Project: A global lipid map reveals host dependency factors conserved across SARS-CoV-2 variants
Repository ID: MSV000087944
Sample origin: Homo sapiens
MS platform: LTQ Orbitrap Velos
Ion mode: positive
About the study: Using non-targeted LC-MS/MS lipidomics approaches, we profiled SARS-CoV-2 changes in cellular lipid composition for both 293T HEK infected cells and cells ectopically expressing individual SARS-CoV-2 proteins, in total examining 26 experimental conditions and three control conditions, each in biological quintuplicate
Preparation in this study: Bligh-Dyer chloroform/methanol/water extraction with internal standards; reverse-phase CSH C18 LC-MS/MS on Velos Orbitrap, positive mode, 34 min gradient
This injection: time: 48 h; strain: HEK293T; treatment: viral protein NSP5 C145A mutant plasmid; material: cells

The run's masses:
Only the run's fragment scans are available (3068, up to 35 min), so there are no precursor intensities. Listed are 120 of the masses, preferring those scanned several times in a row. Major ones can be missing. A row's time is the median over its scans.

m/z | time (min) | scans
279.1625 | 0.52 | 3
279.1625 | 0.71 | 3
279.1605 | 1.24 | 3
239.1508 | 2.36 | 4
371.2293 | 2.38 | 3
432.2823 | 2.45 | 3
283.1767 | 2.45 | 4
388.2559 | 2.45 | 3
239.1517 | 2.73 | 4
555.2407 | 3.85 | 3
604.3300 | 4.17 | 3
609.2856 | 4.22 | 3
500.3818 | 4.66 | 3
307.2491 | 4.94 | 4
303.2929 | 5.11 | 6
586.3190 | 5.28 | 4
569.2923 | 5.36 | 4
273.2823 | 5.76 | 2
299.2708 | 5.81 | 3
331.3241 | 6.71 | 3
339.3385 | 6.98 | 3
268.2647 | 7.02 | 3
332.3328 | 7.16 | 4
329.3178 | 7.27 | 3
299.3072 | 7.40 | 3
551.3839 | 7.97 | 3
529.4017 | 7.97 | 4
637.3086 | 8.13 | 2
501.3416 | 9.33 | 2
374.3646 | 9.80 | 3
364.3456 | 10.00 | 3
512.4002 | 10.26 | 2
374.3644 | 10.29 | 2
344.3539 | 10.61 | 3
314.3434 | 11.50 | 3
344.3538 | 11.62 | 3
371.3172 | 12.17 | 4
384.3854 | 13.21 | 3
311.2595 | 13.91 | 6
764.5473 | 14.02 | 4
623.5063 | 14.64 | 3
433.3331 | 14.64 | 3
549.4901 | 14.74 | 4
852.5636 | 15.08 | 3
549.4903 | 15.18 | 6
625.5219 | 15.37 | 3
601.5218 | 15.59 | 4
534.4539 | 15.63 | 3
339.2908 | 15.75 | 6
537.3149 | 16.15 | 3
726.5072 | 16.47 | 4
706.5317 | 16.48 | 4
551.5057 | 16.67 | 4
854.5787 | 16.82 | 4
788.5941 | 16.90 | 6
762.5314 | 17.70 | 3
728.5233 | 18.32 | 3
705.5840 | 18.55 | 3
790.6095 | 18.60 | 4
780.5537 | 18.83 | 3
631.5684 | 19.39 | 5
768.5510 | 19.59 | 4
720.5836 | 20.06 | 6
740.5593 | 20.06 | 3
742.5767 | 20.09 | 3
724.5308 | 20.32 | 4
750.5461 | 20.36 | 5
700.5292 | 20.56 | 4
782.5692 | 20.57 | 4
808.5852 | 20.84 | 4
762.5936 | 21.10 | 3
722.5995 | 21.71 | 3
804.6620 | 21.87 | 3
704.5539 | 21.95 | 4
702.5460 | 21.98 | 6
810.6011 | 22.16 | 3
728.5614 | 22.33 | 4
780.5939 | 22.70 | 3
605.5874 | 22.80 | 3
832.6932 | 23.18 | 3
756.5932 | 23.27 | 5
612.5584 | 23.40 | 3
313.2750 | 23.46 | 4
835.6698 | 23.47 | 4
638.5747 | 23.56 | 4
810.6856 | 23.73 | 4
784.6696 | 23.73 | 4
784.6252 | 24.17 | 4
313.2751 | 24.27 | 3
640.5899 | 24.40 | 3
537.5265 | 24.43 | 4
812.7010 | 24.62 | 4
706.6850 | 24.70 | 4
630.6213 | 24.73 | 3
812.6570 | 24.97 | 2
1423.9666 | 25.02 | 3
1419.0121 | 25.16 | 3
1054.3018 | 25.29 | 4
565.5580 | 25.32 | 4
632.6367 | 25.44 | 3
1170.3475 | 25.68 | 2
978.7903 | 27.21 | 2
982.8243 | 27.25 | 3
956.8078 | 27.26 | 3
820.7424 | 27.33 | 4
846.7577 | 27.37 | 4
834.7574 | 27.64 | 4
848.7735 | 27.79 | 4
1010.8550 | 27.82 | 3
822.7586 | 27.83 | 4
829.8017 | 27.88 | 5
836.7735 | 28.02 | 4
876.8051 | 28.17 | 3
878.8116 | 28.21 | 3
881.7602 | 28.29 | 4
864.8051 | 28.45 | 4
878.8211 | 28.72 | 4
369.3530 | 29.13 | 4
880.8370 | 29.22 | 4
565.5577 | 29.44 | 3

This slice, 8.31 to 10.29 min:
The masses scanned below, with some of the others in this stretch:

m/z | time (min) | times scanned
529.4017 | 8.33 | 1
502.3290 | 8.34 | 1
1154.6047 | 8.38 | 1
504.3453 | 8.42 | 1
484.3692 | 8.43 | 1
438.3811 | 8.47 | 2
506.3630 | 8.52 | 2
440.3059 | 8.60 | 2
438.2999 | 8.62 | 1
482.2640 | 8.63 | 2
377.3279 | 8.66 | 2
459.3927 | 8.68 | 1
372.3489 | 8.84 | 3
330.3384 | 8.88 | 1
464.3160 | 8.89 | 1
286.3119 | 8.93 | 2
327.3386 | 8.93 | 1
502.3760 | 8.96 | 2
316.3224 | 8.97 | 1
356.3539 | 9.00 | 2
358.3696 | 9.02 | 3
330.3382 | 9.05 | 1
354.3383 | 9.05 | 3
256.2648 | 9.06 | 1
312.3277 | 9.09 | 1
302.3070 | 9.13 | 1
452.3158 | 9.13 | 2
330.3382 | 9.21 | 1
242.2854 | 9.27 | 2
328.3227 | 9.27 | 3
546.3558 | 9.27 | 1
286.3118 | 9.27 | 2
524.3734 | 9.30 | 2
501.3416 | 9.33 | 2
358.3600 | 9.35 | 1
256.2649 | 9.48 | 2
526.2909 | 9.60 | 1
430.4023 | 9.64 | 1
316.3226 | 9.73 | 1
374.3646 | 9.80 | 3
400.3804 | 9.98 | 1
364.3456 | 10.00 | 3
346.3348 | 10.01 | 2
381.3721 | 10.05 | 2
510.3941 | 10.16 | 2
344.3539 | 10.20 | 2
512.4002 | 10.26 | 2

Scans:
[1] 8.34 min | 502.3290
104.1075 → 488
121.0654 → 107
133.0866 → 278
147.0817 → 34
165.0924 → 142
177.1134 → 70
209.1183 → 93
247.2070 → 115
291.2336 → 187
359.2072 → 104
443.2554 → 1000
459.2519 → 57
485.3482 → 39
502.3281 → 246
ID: Probably LPC O-16:1, C24H50NO6P, as [M+Na]+.
Peaks: 104.1075: C5H14NO+; 121.0654: C8H9O+; 165.0924: C10H13O2+; 209.1183: C12H17O3+; 247.2070: C17H27O+; 443.2554: C21H41NaO6P+ (loss of C3H9N); 502.3281: C24H50NNaO6P+ (precursor)

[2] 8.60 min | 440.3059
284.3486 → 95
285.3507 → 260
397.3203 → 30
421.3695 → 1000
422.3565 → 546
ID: Best ion formula, uncertain: C21H45NO6P+. What was isolated is the M+2 isotope of that ion.

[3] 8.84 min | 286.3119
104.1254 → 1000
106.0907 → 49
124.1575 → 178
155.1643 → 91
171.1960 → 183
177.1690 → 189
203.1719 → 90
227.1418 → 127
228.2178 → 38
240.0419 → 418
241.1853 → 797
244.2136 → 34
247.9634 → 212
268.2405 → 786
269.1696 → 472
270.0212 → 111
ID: Best ion formula, uncertain: C18H40NO+. This scan alone may not settle the call. Much of the strong signal is not assigned to this ion.

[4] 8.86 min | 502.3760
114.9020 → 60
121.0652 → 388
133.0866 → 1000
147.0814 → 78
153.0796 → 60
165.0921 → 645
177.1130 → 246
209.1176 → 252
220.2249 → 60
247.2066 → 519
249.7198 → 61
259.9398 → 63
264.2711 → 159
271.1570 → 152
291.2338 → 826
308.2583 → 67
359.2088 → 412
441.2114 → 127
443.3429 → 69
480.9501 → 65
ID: Tentatively CCCCCCCCCc1ccc(OCCOCCOCCOCCOCCOCCO)cc1 or a related isomer (C27H48O7, [M+NH4]+). Class: Benzene and substituted derivatives.
Candidates for C27H48O7 [M+NH4]+, with the chance of each: 37% CCCCCCCCCc1ccc(OCCOCCOCCOCCOCCOCCO)cc1; 29% CCCCCCC(C)(C)c1ccc(OCCOCCOCCOCCOCCOCCO)cc1; 4% CCC(C)CCC(CC)c1ccc(OCCOCCOCCOCCOCCOCCO)cc1; 30% other
Peaks: 121.0652: C8H9O+; 147.0814: C10H11O+; 165.0921: C10H13O2+; 209.1176: C12H17O3+; 247.2066: C17H27O+; 359.2088: C18H31O7+ (loss of C9H21N)

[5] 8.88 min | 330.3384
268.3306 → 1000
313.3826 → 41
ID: Best ion formula, uncertain: C20H44NO2+. Much of the strong signal is not assigned to this ion.

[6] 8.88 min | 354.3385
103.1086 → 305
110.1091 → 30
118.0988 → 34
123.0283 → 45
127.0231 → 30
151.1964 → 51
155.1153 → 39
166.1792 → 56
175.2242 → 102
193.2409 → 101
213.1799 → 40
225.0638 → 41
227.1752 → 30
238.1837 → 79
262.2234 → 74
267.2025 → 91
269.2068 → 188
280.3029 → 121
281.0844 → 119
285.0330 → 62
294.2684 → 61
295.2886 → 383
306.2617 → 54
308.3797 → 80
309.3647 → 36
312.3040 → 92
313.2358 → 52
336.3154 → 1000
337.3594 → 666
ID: Best ion formula, uncertain: C22H44NO2+. Much of the strong signal is not assigned to this ion.

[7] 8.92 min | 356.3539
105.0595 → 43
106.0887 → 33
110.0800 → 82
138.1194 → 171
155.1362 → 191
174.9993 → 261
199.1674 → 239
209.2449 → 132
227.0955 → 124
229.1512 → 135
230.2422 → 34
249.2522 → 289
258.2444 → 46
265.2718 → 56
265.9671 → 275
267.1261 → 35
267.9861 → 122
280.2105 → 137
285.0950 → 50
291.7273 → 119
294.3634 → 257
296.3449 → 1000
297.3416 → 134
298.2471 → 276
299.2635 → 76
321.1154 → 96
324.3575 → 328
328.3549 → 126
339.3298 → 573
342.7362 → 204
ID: Composition C22H46NO2+; not identified further.

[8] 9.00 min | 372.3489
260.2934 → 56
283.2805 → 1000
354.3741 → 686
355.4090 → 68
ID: Best ion formula, uncertain: C22H46NO3+. Much of the strong signal is not assigned to this ion.

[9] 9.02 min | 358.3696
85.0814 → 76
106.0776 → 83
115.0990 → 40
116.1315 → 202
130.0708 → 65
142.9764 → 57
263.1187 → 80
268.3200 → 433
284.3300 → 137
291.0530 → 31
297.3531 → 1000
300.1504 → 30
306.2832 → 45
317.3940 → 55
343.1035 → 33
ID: Composition C22H48NO2+; not identified further.
Candidates for C22H44O2 [M+NH4]+, with the chance of each: 19% behenic-acid, CCCCCCCCCCCCCCCCCCCCCC(=O)O; 8% Butyl stearate, CCCCCCCCCCCCCCCCCC(=O)OCCCC; 73% other
Peaks: 297.3531: C21H45+ (loss of CH3NO2)

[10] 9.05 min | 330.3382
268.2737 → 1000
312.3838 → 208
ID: Best ion formula, uncertain: C20H44NO2+.

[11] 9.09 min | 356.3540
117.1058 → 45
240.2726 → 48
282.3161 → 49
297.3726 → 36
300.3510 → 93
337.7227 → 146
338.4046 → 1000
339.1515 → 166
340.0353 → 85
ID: Composition C22H46NO2+; not identified further. Much of the strong signal is not assigned to this ion.

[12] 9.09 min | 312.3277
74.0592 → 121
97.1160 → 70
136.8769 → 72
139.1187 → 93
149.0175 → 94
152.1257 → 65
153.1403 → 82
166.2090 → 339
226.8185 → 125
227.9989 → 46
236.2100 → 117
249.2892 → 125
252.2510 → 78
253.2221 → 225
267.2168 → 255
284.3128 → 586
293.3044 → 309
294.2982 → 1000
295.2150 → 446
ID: Best ion formula, uncertain: C20H42NO+. This scan alone may not settle the call. Much of the strong signal is not assigned to this ion.

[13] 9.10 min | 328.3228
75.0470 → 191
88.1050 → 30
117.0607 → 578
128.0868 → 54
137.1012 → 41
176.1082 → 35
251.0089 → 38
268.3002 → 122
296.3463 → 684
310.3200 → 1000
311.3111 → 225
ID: Best ion formula, uncertain: C20H42NO2+. Much of the strong signal is not assigned to this ion.

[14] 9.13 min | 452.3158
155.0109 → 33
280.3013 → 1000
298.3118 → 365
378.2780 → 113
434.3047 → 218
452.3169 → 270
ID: A weak lead: LPE O-17:1, C22H46NO6P, [M+H]+.
Peaks: 280.3013: C19H38N+ (loss of C3H9O6P); 298.3118: C19H40NO+ (loss of C3H7O5P); 378.2780: C19H41NO4P+ (loss of C3H6O2); 434.3047: C22H45NO5P+ (loss of H2O); 452.3169: C22H47NO6P+ (precursor)

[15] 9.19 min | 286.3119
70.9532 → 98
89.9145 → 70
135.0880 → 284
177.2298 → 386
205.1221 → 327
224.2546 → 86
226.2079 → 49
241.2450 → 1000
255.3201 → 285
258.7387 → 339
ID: Composition C18H40NO+; not identified further. This scan alone may not settle the call. Much of the strong signal is not assigned to this ion.

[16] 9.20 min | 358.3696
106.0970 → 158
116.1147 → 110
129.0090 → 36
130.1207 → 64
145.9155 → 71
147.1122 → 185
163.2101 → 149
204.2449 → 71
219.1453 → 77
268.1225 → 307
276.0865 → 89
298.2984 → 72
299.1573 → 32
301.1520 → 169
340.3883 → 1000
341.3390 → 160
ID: Composition C22H48NO2+; not identified further.

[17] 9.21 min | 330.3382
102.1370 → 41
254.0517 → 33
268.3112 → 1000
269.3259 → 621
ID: Best ion formula, uncertain: C20H44NO2+.

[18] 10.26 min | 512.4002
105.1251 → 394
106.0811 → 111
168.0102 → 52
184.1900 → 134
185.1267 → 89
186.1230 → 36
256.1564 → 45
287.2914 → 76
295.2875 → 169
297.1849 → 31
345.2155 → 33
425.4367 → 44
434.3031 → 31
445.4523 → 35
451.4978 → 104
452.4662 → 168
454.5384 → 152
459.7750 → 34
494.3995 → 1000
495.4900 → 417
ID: Best ion formula, uncertain: C26H57NO6P+. What was isolated is the M+2 isotope of that ion.

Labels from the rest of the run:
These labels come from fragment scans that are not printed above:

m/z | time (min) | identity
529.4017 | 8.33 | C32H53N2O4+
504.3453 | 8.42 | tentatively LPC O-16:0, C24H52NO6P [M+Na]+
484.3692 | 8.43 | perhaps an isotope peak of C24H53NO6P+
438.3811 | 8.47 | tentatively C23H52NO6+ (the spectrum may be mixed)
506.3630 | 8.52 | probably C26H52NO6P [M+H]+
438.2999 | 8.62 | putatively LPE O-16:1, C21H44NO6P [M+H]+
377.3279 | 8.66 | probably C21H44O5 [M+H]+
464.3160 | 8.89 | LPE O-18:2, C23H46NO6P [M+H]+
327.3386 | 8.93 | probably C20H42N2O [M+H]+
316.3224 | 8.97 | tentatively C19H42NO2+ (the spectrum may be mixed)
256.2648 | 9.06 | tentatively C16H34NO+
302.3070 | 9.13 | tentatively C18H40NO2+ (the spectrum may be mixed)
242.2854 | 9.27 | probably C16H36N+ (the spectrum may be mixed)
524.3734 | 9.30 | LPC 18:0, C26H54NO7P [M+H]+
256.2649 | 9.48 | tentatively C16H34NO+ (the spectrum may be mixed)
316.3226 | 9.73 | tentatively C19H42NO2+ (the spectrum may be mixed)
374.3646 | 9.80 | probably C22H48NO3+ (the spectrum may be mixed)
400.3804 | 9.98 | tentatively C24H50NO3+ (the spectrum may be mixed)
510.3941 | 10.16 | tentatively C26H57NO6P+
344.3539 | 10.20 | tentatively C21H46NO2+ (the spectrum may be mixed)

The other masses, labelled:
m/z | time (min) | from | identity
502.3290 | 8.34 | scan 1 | likely LPC O-16:1, C24H50NO6P [M+Na]+
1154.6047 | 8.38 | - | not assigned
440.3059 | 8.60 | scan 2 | perhaps an isotope peak of C21H45NO6P+
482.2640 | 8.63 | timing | probably [M+2Na-H]+ of the molecule that gives 438.2999 (putatively LPE O-16:1)
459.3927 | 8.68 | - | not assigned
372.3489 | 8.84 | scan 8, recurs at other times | tentatively C22H46NO3+ (the spectrum may be mixed) (perhaps background, or a peak's tail)
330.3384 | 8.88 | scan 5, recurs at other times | tentatively C20H44NO2+ (the spectrum may be mixed) (perhaps background, or a peak's tail)
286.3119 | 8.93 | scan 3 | tentatively C18H40NO+ (the spectrum may be mixed)
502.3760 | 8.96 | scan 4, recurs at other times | tentatively CCCCCCCCCc1ccc(OCCOCCOCCOCCOCCOCCO)cc1 or an isomer, C27H48O7 [M+NH4]+, usually a lab contaminant (perhaps background, or a peak's tail)
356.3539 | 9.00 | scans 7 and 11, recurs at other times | probably C22H46NO2+ (perhaps background, or a peak's tail)
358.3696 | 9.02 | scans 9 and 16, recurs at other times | C22H48NO2+ (perhaps background, or a peak's tail)
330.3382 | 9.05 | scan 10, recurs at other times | tentatively C20H44NO2+ (perhaps background, or a peak's tail)
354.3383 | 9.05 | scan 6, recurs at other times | tentatively C22H44NO2+ (the spectrum may be mixed) (perhaps background, or a peak's tail)
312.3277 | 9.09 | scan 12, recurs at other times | tentatively C20H42NO+ (the spectrum may be mixed) (perhaps background, or a peak's tail)
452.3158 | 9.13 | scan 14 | tentatively LPE O-17:1, C22H46NO6P [M+H]+
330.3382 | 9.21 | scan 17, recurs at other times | tentatively C20H44NO2+ (perhaps background, or a peak's tail)
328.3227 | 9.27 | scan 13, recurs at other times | tentatively C20H42NO2+ (the spectrum may be mixed) (perhaps background, or a peak's tail)
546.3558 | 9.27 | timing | probably [M+Na]+ of the molecule that gives 524.3734 (LPC 18:0)
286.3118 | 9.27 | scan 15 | probably C18H40NO+ (the spectrum may be mixed)
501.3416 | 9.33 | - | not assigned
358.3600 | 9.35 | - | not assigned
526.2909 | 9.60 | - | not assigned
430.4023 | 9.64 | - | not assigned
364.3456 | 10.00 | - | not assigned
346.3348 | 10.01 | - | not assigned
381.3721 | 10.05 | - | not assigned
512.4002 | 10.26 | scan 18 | perhaps an isotope peak of C26H57NO6P+

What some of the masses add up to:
- At 8.62 min, 2 masses probably come from one molecule, putatively LPE O-16:1 (C21H44NO6P): 438.2999 [M+H]+ and 482.2640 [M+2Na-H]+.
- At 9.30 min, 2 masses probably come from one molecule, LPC 18:0 (C26H54NO7P): 524.3734 [M+H]+ and 546.3558 [M+Na]+.